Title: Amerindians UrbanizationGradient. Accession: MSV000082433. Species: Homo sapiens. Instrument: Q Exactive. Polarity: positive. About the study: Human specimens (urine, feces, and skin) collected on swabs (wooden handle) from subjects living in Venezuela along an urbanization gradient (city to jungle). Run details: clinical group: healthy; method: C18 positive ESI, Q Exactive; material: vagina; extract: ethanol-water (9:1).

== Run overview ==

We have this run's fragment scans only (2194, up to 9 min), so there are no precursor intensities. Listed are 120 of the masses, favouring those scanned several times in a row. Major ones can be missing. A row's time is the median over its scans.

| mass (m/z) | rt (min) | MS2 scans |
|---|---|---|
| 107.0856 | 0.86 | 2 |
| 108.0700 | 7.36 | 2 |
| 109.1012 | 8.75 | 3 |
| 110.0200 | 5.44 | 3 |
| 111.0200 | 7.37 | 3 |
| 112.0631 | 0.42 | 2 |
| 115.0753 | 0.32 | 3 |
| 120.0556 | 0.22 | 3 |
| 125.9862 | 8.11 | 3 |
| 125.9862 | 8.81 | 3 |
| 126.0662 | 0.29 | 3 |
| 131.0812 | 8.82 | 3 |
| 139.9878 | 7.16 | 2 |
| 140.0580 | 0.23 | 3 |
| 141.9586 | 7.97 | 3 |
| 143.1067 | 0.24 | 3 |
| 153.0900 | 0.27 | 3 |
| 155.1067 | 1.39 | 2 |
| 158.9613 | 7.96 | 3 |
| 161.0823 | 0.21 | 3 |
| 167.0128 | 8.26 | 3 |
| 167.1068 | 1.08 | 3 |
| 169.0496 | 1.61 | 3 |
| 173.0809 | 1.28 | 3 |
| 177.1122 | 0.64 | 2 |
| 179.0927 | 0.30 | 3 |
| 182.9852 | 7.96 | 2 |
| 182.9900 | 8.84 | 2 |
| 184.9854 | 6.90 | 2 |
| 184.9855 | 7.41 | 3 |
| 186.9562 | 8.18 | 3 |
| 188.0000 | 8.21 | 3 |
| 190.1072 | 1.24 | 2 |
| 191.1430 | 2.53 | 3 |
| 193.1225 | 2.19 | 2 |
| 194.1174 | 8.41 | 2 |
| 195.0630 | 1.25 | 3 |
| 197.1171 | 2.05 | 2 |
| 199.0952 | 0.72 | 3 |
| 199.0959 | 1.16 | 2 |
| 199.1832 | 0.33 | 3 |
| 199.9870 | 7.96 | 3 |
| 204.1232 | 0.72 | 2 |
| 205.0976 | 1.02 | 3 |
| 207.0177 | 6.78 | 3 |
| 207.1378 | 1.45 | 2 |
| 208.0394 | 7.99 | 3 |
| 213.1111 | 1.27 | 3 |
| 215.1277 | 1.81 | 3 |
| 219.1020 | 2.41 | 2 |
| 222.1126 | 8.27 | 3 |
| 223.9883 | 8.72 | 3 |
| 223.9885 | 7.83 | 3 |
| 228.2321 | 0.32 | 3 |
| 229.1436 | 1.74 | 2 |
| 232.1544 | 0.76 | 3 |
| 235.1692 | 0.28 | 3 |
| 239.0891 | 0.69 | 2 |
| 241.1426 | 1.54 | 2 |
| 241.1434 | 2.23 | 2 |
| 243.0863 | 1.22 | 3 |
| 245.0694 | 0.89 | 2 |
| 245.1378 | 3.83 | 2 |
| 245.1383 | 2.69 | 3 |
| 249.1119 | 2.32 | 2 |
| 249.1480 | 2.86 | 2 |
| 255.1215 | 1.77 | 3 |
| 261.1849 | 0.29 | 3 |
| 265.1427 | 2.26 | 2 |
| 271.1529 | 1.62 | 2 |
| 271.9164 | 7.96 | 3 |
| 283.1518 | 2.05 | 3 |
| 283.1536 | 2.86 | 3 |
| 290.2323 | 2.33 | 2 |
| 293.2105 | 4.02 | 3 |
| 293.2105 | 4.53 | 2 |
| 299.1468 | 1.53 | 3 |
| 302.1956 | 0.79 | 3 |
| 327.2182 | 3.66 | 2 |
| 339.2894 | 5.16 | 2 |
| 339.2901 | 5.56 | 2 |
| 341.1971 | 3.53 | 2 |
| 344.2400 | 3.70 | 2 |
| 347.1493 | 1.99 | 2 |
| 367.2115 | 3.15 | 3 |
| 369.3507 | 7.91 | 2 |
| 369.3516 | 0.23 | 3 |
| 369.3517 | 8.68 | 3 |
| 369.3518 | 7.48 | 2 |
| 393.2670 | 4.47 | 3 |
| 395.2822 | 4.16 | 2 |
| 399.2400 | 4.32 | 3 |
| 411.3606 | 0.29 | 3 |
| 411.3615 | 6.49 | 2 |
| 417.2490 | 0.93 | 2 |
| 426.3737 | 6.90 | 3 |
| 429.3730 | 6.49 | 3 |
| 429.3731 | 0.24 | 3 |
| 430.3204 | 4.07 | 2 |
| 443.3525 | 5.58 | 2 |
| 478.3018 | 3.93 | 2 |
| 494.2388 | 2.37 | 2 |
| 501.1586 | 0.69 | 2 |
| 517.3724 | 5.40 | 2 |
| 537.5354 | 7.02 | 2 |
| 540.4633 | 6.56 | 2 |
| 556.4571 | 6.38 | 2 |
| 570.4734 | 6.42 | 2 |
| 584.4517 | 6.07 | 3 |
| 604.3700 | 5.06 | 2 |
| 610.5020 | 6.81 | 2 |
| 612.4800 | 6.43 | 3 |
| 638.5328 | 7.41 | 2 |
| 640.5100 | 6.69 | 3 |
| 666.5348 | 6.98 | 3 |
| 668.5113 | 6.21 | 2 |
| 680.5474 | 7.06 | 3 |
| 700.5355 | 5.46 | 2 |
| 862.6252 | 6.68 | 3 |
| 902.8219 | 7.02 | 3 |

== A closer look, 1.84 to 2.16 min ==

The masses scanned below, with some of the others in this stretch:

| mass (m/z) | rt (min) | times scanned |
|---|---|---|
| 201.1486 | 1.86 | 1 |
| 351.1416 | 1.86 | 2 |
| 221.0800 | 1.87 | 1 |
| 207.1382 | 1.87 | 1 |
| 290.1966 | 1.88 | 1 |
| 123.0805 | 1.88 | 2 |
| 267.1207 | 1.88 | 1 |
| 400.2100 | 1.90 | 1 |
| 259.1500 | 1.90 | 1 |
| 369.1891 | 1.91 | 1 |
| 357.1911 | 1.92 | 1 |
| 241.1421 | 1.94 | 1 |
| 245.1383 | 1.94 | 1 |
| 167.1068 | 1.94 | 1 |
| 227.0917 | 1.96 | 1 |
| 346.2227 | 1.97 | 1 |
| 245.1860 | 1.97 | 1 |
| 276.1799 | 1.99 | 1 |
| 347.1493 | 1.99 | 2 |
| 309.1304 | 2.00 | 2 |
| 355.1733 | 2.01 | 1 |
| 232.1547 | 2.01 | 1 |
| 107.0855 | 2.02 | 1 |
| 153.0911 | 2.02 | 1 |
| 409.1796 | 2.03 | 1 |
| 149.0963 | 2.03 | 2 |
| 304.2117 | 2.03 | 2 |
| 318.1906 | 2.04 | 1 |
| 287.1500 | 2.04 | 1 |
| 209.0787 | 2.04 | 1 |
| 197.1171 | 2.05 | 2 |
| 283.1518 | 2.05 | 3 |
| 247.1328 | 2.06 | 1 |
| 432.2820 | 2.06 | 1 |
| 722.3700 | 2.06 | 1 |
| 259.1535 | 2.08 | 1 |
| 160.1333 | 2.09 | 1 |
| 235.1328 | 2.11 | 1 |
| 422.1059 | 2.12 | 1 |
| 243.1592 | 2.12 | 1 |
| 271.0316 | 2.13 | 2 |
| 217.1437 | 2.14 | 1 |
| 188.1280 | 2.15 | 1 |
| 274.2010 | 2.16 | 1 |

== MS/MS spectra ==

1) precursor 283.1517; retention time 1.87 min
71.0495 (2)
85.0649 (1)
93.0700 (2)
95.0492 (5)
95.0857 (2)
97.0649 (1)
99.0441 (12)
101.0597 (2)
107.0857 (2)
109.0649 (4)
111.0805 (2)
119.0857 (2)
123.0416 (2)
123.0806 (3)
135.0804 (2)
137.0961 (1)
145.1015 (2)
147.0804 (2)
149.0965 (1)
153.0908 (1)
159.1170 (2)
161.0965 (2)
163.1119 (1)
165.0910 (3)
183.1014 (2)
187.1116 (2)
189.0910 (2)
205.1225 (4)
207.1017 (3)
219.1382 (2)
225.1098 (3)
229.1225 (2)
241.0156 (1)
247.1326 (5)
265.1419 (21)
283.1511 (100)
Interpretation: Ion formula probably C13H24NaO5+. This scan alone may not settle the call. (p = 0.85).
Peak assignments:
283.1511: C13H24NaO5+ precursor
265.1419: C13H22NaO4+ (H2O lost)
225.1098: C10H18NaO4+ (C3H6O lost)
205.1225: C13H17O2+
187.1116: C13H15O+
183.1014: C10H15O3+
165.0910: C10H13O2+
163.1119: C11H15O+
161.0965: C11H13O+
159.1170: C12H15+
153.0908: C9H13O2+
149.0965: C10H13O+
147.0804: C10H11O+
145.1015: C11H13+
137.0961: C9H13O+
135.0804: C9H11O+
123.0416: C5H8NaO2+
119.0857: C9H11+
111.0805: C7H11O+
109.0649: C7H9O+
107.0857: C8H11+
101.0597: C5H9O2+
99.0441: C5H7O2+
97.0649: C6H9O+
95.0857: C7H11+
95.0492: C6H7O+
93.0700: C7H9+
85.0649: C5H9O+
71.0495: C4H7O+

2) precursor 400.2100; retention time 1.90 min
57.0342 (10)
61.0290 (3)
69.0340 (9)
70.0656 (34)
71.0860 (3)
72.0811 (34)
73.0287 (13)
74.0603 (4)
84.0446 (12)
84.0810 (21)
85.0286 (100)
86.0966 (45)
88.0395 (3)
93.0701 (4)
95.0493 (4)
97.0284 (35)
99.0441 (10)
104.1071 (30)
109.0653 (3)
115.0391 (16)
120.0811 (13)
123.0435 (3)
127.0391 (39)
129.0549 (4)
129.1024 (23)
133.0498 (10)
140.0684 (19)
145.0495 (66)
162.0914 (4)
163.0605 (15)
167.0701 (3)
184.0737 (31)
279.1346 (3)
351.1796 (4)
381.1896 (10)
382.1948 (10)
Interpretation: By mass alone: 120.0811 C8H10N+, 115.0391 C5H7O3+, 104.1071 C5H14NO+, 86.0966 C5H12N+, 85.0286 C4H5O2+, 84.0810 C5H10N+, 84.0446 C4H6NO+, 73.0287 C3H5O2+, 72.0811 C4H10N+, 70.0656 C4H8N+, 69.0340 C4H5O+, 57.0342 C3H5O+. Commonly read as 104.1071 (choline), 84.0810 (lysine or pipecolate immonium), 70.0656 (proline immonium), though other structures fit. Formula candidates: C23H30NO5+ 0.12. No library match.

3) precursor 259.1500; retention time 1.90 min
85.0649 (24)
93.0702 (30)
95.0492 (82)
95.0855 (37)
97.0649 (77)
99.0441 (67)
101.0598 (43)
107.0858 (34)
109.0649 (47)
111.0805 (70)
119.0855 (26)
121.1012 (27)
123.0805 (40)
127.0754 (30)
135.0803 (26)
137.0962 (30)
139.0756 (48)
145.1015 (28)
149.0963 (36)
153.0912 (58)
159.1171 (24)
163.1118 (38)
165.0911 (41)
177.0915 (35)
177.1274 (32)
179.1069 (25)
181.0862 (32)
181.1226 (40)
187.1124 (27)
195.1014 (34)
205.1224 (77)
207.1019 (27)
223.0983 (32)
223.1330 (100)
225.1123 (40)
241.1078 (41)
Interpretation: By mass alone: 159.1171 C12H15+, 145.1015 C11H13+, 119.0855 C9H11+, 107.0858 C8H11+, 95.0855 C7H11+, 93.0702 C7H9+. Formula: undetermined. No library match.

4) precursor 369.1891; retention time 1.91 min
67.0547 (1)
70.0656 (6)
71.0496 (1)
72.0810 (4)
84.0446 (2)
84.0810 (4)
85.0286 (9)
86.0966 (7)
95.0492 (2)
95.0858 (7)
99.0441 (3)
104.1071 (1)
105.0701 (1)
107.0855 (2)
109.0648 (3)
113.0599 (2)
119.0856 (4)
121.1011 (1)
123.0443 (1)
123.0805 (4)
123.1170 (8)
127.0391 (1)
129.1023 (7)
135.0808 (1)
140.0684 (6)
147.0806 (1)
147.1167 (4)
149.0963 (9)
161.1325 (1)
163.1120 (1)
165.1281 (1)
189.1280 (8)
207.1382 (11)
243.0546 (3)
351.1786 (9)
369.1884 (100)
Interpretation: Precursor loses H2O to 351.1786. By mass alone: 165.1281 C11H17O+, 161.1325 C12H17+, 147.1167 C11H15+, 135.0808 C9H11O+, 123.1170 C9H15+, 123.0443 C7H7O2+, 119.0856 C9H11+, 107.0855 C8H11+, 105.0701 C8H9+, 104.1071 C5H14NO+, 95.0858 C7H11+, 86.0966 C5H12N+, 85.0286 C4H5O2+, 84.0810 C5H10N+, 84.0446 C4H6NO+, 72.0810 C4H10N+, 71.0496 C4H7O+, 70.0656 C4H8N+, 67.0547 C5H7+. Commonly read as 86.0966 (leucine or isoleucine immonium), 84.0810 (lysine or pipecolate immonium), 84.0446 (glutamate or glutamine fragment), though other structures fit. Formula: undetermined. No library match.

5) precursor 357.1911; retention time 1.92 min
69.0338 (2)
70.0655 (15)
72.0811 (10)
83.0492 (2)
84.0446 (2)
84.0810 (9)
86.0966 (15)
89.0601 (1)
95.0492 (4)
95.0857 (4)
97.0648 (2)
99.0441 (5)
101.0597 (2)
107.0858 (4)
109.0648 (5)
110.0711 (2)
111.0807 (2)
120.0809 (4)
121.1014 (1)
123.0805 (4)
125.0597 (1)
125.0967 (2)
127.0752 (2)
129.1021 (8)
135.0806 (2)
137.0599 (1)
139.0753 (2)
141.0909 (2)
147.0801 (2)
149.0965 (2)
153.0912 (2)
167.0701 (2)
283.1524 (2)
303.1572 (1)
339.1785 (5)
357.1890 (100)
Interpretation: By mass alone: 149.0965 C10H13O+, 120.0809 C8H10N+, 111.0807 C7H11O+, 107.0858 C8H11+, 95.0857 C7H11+, 89.0601 C4H9O2+, 86.0966 C5H12N+, 84.0810 C5H10N+, 84.0446 C4H6NO+, 72.0811 C4H10N+, 70.0655 C4H8N+, 69.0338 C4H5O+. Commonly read as 120.0809 (phenylalanine immonium), 86.0966 (leucine or isoleucine immonium), 84.0810 (lysine or pipecolate immonium), though other structures fit. Formula candidates: C19H25N4O3+ 0.10. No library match.

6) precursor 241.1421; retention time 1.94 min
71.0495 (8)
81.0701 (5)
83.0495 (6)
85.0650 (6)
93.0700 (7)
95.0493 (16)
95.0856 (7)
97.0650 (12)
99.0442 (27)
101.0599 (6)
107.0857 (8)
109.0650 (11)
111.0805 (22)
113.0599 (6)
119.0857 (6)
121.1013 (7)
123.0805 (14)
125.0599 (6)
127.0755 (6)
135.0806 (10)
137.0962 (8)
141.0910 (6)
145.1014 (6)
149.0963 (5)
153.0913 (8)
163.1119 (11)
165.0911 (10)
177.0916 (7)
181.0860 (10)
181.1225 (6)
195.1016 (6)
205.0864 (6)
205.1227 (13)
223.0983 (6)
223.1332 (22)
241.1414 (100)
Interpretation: Precursor loses C2H6O to 195.1016. Formula candidates: C13H21O4+ 0.90. If right, neutral C13H20O4, [M+H]+. If C13H21O4+: peaks explained: 223.1332 C13H19O3+, 205.1227 C13H17O2+, 195.1016 C11H15O3+, 181.1225 C11H17O2+, 181.0860 C10H13O3+, 177.0916 C11H13O2+, 165.0911 C10H13O2+, 163.1119 C11H15O+, 153.0913 C9H13O2+, 149.0963 C10H13O+, 145.1014 C11H13+, 141.0910 C8H13O2+, 137.0962 C9H13O+, 135.0806 C9H11O+, 127.0755 C7H11O2+, 125.0599 C7H9O2+, 119.0857 C9H11+, 113.0599 C6H9O2+, 111.0805 C7H11O+, 109.0650 C7H9O+, 107.0857 C8H11+, 101.0599 C5H9O2+, 99.0442 C5H7O2+, 97.0650 C6H9O+, 95.0856 C7H11+, 95.0493 C6H7O+, 93.0700 C7H9+, 85.0650 C5H9O+, 83.0495 C5H7O+, 81.0701 C6H9+, 71.0495 C4H7O+. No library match.

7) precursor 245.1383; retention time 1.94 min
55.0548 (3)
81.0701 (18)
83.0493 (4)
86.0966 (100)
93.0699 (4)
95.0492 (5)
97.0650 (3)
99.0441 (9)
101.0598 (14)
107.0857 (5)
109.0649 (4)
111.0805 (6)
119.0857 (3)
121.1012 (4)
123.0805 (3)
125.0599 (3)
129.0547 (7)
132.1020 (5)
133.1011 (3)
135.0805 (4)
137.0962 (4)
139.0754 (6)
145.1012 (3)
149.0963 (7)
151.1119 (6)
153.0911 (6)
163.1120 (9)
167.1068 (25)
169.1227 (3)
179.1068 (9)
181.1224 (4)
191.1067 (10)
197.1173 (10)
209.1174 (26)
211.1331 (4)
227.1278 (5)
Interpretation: Precursor loses 2 H2O to 209.1174. By mass alone: 86.0966 C5H12N+, 81.0701 C6H9+. Commonly read as 86.0966 (leucine or isoleucine immonium), though other structures fit. Formula: undetermined. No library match.

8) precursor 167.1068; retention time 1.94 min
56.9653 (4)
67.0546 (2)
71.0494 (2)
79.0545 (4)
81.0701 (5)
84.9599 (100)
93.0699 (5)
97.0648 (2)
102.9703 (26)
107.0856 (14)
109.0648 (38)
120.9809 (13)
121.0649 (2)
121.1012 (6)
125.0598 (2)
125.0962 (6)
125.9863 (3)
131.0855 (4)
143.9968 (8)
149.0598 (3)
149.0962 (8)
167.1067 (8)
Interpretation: Likely formula C10H14O2 ([M+H]+, ion C10H15O2+). Some main peaks are unassigned, so the spectrum may be mixed.

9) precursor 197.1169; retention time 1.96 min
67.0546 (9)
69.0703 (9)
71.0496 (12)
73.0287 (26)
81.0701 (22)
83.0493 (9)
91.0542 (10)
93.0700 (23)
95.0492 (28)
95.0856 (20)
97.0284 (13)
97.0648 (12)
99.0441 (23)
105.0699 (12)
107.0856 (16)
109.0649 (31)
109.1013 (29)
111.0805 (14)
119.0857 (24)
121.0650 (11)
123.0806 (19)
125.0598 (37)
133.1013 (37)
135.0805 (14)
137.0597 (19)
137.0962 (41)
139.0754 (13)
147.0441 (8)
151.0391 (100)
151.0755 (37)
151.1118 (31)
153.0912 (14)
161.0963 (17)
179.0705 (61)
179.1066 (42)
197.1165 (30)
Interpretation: Ion formula C11H17O3+; adduct and structure open. (p = 1.00).
Peak assignments:
197.1165: C11H17O3+ precursor
179.1066: C11H15O2+ (H2O lost)
161.0963: C11H13O+ (2 H2O lost)
153.0912: C9H13O2+ (C2H4O lost)
151.1118: C10H15O+ (CH2O2 lost)
151.0755: C9H11O2+ (C2H6O lost)
139.0754: C8H11O2+ (C3H6O lost)
137.0962: C9H13O+ (C2H4O2 lost)
137.0597: C8H9O2+ (C3H8O lost)
135.0805: C9H11O+ (C2H6O2 lost)
125.0598: C7H9O2+ (C4H8O lost)
121.0650: C8H9O+ (C3H8O2 lost)
119.0857: C9H11+ (C2H6O3 lost)
111.0805: C7H11O+ (C4H6O2 lost)
109.1013: C8H13+ (C3H4O3 lost)
109.0649: C7H9O+ (C4H8O2 lost)
107.0856: C8H11+ (C3H6O3 lost)
105.0699: C8H9+ (C3H8O3 lost)
99.0441: C5H7O2+ (C6H10O lost)
97.0648: C6H9O+
97.0284: C5H5O2+
95.0856: C7H11+
95.0492: C6H7O+
93.0700: C7H9+
91.0542: C7H7+
83.0493: C5H7O+
81.0701: C6H9+
73.0287: C3H5O2+
71.0496: C4H7O+
69.0703: C5H9+
67.0546: C5H7+

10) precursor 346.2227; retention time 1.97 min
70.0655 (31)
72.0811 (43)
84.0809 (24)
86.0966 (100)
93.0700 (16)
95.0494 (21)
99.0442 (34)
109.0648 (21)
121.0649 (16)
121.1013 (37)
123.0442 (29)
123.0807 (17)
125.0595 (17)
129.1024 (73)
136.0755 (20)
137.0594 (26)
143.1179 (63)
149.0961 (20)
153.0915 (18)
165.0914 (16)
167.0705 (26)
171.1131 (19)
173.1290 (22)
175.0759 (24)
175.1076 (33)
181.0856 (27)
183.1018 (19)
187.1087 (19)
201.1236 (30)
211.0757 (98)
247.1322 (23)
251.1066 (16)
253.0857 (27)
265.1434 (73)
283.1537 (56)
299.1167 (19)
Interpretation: Likely formula C17H31NO6 ([M+H]+, ion C17H32NO6+). This scan alone may not settle the call. (p = 0.72).
Peak assignments:
283.1537: C15H23O5+
265.1434: C15H21O4+
247.1322: C15H19O3+
183.1018: C10H15O3+
181.0856: C10H13O3+
175.0759: C11H11O2+
167.0705: C9H11O3+
165.0914: C10H13O2+
153.0915: C9H13O2+
149.0961: C10H13O+
137.0594: C8H9O2+
136.0755: C8H10NO+
125.0595: C7H9O2+
123.0442: C7H7O2+
121.0649: C8H9O+
109.0648: C7H9O+
99.0442: C5H7O2+
95.0494: C6H7O+
93.0700: C7H9+
86.0966: C5H12N+
84.0809: C5H10N+
72.0811: C4H10N+
70.0655: C4H8N+

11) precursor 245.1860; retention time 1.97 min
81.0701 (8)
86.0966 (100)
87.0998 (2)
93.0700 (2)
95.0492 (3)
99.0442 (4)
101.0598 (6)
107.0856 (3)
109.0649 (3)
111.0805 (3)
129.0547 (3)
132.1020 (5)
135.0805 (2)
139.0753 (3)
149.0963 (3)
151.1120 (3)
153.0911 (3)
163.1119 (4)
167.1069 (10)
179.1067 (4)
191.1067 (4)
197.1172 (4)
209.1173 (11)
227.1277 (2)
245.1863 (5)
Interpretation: Likely formula C12H24N2O3 ([M+H]+, ion C12H25N2O3+). (p = 0.99).
Peak assignments:
245.1863: C12H25N2O3+ precursor
167.1069: C10H15O2+
163.1119: C11H15O+
132.1020: C6H14NO2+
101.0598: C5H9O2+
86.0966: C5H12N+
81.0701: C6H9+
Structure candidates for C12H24N2O3 [M+H]+, most likely first:
Leucylleucine, CC(C)CC(N)C(=O)NC(CC(C)C)C(=O)O: 8%
H-Leu-Ile-OH, CCC(C)C(NC(=O)C(N)CC(C)C)C(=O)O: 4%
Isoleucylisoleucine, CCC(C)C(N)C(=O)NC(C(=O)O)C(C)CC: 3%
not listed: 85%

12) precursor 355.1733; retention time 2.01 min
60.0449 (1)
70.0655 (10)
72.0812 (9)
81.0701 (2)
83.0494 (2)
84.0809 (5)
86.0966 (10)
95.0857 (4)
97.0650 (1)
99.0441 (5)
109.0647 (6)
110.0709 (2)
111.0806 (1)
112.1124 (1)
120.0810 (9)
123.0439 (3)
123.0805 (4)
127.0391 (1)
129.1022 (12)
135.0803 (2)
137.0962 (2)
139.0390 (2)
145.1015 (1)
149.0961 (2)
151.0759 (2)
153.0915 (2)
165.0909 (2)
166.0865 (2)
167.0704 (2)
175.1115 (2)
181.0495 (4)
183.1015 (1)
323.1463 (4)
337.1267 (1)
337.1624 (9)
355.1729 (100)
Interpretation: Precursor loses H2O to 337.1624, CH4O to 323.1463, C6H12O6 to 175.1115. By mass alone: 145.1015 C11H13+, 120.0810 C8H10N+, 112.1124 C7H14N+, 97.0650 C6H9O+, 95.0857 C7H11+, 86.0966 C5H12N+, 84.0809 C5H10N+, 83.0494 C5H7O+, 81.0701 C6H9+, 72.0812 C4H10N+, 70.0655 C4H8N+, 60.0449 C2H6NO+. Commonly read as 120.0810 (phenylalanine immonium), 86.0966 (leucine or isoleucine immonium), 84.0809 (lysine or pipecolate immonium), though other structures fit. Formula: undetermined. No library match.

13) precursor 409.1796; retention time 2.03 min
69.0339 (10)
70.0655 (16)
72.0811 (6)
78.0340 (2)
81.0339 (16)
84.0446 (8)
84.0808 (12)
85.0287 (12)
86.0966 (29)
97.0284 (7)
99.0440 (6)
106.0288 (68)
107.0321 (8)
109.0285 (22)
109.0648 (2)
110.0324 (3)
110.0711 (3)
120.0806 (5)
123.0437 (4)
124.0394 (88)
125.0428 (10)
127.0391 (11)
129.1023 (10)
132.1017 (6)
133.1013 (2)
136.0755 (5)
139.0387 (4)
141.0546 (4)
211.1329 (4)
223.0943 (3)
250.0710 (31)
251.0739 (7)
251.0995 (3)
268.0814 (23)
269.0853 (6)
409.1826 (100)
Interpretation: By mass alone: 120.0806 C8H10N+, 86.0966 C5H12N+, 85.0287 C4H5O2+, 84.0808 C5H10N+, 84.0446 C4H6NO+, 81.0339 C5H5O+, 72.0811 C4H10N+, 70.0655 C4H8N+, 69.0339 C4H5O+. Commonly read as 86.0966 (leucine or isoleucine immonium), 70.0655 (proline immonium), though other structures fit. Formula candidates: C20H29N2O5S+ 0.20. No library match.

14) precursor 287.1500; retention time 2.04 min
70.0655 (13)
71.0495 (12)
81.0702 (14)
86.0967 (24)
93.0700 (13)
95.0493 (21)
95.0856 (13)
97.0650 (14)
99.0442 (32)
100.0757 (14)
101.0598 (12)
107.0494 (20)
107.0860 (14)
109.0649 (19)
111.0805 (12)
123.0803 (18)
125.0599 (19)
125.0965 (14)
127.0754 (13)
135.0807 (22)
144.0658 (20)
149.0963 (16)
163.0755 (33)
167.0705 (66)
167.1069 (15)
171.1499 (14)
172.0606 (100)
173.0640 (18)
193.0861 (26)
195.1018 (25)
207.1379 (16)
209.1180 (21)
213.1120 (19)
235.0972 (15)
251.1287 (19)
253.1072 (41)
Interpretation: Precursor loses 2 H2O to 251.1287, C6H12O6 to 107.0860. By mass alone: 171.1499 C9H19N2O+, 135.0807 C9H11O+, 107.0860 C8H11+, 107.0494 C7H7O+, 97.0650 C6H9O+, 95.0856 C7H11+, 93.0700 C7H9+, 86.0967 C5H12N+, 81.0702 C6H9+, 71.0495 C4H7O+, 70.0655 C4H8N+. Commonly read as 86.0967 (leucine or isoleucine immonium), though other structures fit. Formula: undetermined. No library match.

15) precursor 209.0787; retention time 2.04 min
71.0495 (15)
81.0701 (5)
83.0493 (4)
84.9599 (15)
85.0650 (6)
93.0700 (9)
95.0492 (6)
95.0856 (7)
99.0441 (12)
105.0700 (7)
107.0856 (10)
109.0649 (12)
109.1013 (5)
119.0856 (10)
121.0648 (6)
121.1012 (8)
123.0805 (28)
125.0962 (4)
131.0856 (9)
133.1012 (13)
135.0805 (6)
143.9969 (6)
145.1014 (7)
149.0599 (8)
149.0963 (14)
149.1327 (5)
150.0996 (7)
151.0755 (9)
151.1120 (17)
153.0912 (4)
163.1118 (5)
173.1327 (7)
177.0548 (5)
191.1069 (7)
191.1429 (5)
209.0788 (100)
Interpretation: By mass alone: 109.1013 C8H13+, 107.0856 C8H11+, 95.0856 C7H11+, 93.0700 C7H9+, 85.0650 C5H9O+, 81.0701 C6H9+, 71.0495 C4H7O+. Formula: undetermined. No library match.

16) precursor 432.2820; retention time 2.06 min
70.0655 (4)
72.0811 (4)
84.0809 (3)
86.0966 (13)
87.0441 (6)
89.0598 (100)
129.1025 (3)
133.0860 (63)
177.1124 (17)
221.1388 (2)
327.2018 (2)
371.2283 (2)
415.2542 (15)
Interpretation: Likely Nonaethylene glycol, OCCOCCOCCOCCOCCOCCOCCOCCOCCO (C18H38O10, [M+NH4]+). (p = 0.87). Likely class: Organooxygen compounds.
Peak assignments:
415.2542: C18H39O10+ (NH3 lost)
177.1124: C8H17O4+ (*CCOCCOCCOCCO)
89.0598: C4H9O2+ (*CCOCCO)
87.0441: C4H7O2+
Structure candidates for C18H38O10 [M+NH4]+, most likely first:
Nonaethylene glycol, OCCOCCOCCOCCOCCOCCOCCOCCOCCO: 87%
not listed: 13%

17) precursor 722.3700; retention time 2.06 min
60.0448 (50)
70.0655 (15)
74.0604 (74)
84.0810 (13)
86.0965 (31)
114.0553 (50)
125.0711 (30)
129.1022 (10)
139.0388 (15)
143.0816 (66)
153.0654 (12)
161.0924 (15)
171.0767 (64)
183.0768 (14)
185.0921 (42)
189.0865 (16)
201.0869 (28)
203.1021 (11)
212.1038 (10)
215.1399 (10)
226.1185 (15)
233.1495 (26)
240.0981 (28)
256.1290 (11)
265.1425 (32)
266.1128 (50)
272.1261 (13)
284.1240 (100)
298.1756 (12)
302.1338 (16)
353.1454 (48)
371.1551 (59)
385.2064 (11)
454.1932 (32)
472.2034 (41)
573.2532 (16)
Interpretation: By mass alone: 171.0767 C7H11N2O3+, 143.0816 C6H11N2O2+, 114.0553 C5H8NO2+, 86.0965 C5H12N+, 84.0810 C5H10N+, 74.0604 C3H8NO+, 70.0655 C4H8N+, 60.0448 C2H6NO+. Commonly read as 86.0965 (leucine or isoleucine immonium), though other structures fit. Formula: undetermined. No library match.

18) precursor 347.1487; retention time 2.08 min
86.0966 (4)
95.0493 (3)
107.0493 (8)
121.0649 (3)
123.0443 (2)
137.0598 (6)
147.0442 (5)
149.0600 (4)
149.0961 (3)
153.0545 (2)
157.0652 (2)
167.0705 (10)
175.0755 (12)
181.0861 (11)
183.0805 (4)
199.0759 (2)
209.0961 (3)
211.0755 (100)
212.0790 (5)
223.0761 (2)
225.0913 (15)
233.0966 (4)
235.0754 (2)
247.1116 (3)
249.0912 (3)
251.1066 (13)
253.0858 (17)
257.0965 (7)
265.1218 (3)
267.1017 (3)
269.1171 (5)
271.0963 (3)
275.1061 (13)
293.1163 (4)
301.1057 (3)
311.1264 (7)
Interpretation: [M+H]+ of C19H22O6; a weak lead is Oc1ccc2cc1-c1cc(ccc1O)CC(O)C(O)CC(O)C(O)C2 or something close to it. (p = 0.51).
Peak assignments:
311.1264: C19H19O4+ (2 H2O lost)
293.1163: C19H17O3+ (3 H2O lost)
275.1061: C19H15O2+
269.1171: C17H17O3+ (C2H6O3 lost)
257.0965: C19H13O+
253.0858: C16H13O3+
251.1066: C17H15O2+
225.0913: C15H13O2+
211.0755: C14H11O2+
181.0861: C10H13O3+
175.0755: C11H11O2+
167.0705: C9H11O3+
149.0600: C9H9O2+
147.0442: C9H7O2+
137.0598: C8H9O2+
107.0493: C7H7O+
Structure candidates for C19H22O6 [M+H]+, most likely first:
Oc1ccc2cc1-c1cc(ccc1O)CC(O)C(O)CC(O)C(O)C2: 35%
Oc1ccc2cc1-c1cc(ccc1O)CC(O)C(O)C(O)CC(O)C2: 8%
not listed: 57%

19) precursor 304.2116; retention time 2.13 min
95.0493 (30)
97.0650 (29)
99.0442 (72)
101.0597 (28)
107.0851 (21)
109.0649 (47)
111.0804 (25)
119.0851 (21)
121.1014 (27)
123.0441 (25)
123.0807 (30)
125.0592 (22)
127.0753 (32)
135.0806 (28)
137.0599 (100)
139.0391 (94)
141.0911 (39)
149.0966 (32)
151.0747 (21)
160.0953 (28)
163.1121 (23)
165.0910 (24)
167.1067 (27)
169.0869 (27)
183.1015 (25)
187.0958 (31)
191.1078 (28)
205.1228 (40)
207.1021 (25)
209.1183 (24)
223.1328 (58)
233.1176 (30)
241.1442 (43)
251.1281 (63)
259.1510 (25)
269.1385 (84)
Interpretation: Ion formula C15H30NO5+; adduct and structure open. This ion alone may not settle the call. (p = 0.94).
Peak assignments:
241.1442: C13H21O4+
223.1328: C13H19O3+
209.1183: C12H17O3+
205.1228: C13H17O2+
191.1078: C12H15O2+
187.0958: C9H15O4+
167.1067: C10H15O2+
165.0910: C10H13O2+
163.1121: C11H15O+
151.0747: C9H11O2+
149.0966: C10H13O+
141.0911: C8H13O2+
139.0391: C7H7O3+
137.0599: C8H9O2+
135.0806: C9H11O+
127.0753: C7H11O2+
125.0592: C7H9O2+
123.0441: C7H7O2+
119.0851: C9H11+
111.0804: C7H11O+
109.0649: C7H9O+
107.0851: C8H11+
101.0597: C5H9O2+
99.0442: C5H7O2+
97.0650: C6H9O+
95.0493: C6H7O+

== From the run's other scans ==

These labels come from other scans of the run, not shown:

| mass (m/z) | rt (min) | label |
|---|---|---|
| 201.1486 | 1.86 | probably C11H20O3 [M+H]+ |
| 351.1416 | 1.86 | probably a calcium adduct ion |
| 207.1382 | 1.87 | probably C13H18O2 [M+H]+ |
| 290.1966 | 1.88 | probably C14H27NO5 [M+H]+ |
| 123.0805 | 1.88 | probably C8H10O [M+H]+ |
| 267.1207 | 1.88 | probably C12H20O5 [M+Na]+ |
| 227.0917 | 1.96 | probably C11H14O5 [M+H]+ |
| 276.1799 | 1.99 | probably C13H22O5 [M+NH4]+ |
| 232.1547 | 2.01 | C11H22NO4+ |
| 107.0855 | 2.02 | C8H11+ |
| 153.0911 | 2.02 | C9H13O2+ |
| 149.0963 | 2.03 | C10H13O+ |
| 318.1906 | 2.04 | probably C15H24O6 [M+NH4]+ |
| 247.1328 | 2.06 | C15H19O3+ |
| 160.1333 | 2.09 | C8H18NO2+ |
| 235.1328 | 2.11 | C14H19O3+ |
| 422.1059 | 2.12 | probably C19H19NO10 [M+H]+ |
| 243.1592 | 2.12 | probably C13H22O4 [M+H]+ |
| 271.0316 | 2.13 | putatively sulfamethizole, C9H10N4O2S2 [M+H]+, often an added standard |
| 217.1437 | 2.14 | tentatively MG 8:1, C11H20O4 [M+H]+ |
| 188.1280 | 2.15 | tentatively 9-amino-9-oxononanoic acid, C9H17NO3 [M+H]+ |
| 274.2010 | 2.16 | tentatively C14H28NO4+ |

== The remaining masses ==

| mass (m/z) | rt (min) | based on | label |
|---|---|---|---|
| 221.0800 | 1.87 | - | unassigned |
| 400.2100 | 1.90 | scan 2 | unassigned |
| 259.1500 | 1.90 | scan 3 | unassigned |
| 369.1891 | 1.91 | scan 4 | unassigned |
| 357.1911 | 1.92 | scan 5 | unassigned |
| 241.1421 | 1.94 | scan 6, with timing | probably [M+H-H2O]+ of the molecule that gives 276.1799 (C13H22O5) |
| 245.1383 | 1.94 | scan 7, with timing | probably [M+H]+ of the molecule that gives 267.1207 (C12H20O5) |
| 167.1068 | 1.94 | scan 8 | probably C10H14O2 [M+H]+ (the spectrum may be mixed) |
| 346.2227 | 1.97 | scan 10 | probably C17H31NO6 [M+H]+ |
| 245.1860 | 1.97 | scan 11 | probably C12H24N2O3 [M+H]+ |
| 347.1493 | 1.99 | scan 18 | tentatively Oc1ccc2cc1-c1cc(ccc1O)CC(O)C(O)CC(O)C(O)C2 or an isomer, C19H22O6 [M+H]+ |
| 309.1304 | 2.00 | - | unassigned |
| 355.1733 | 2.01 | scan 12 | unassigned |
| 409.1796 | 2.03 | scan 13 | unassigned |
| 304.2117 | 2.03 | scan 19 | probably C15H30NO5+ |
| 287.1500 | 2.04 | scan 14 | unassigned |
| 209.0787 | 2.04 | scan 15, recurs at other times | unassigned (perhaps background, or a peak's tail) |
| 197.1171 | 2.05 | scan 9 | C11H17O3+ |
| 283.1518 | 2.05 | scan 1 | tentatively C13H24NaO5+ |
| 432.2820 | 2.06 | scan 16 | likely Nonaethylene glycol, C18H38O10 [M+NH4]+, usually a lab contaminant |
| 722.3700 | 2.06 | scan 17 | unassigned |
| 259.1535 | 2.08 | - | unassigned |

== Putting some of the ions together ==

- At 1.88 min, 2 masses probably come from one molecule, C12H20O5: 267.1207 [M+Na]+ and 245.1383 [M+H]+.
- At 1.99 min, 2 masses probably come from one molecule, C13H22O5: 276.1799 [M+NH4]+ and 241.1421 [M+H-H2O]+.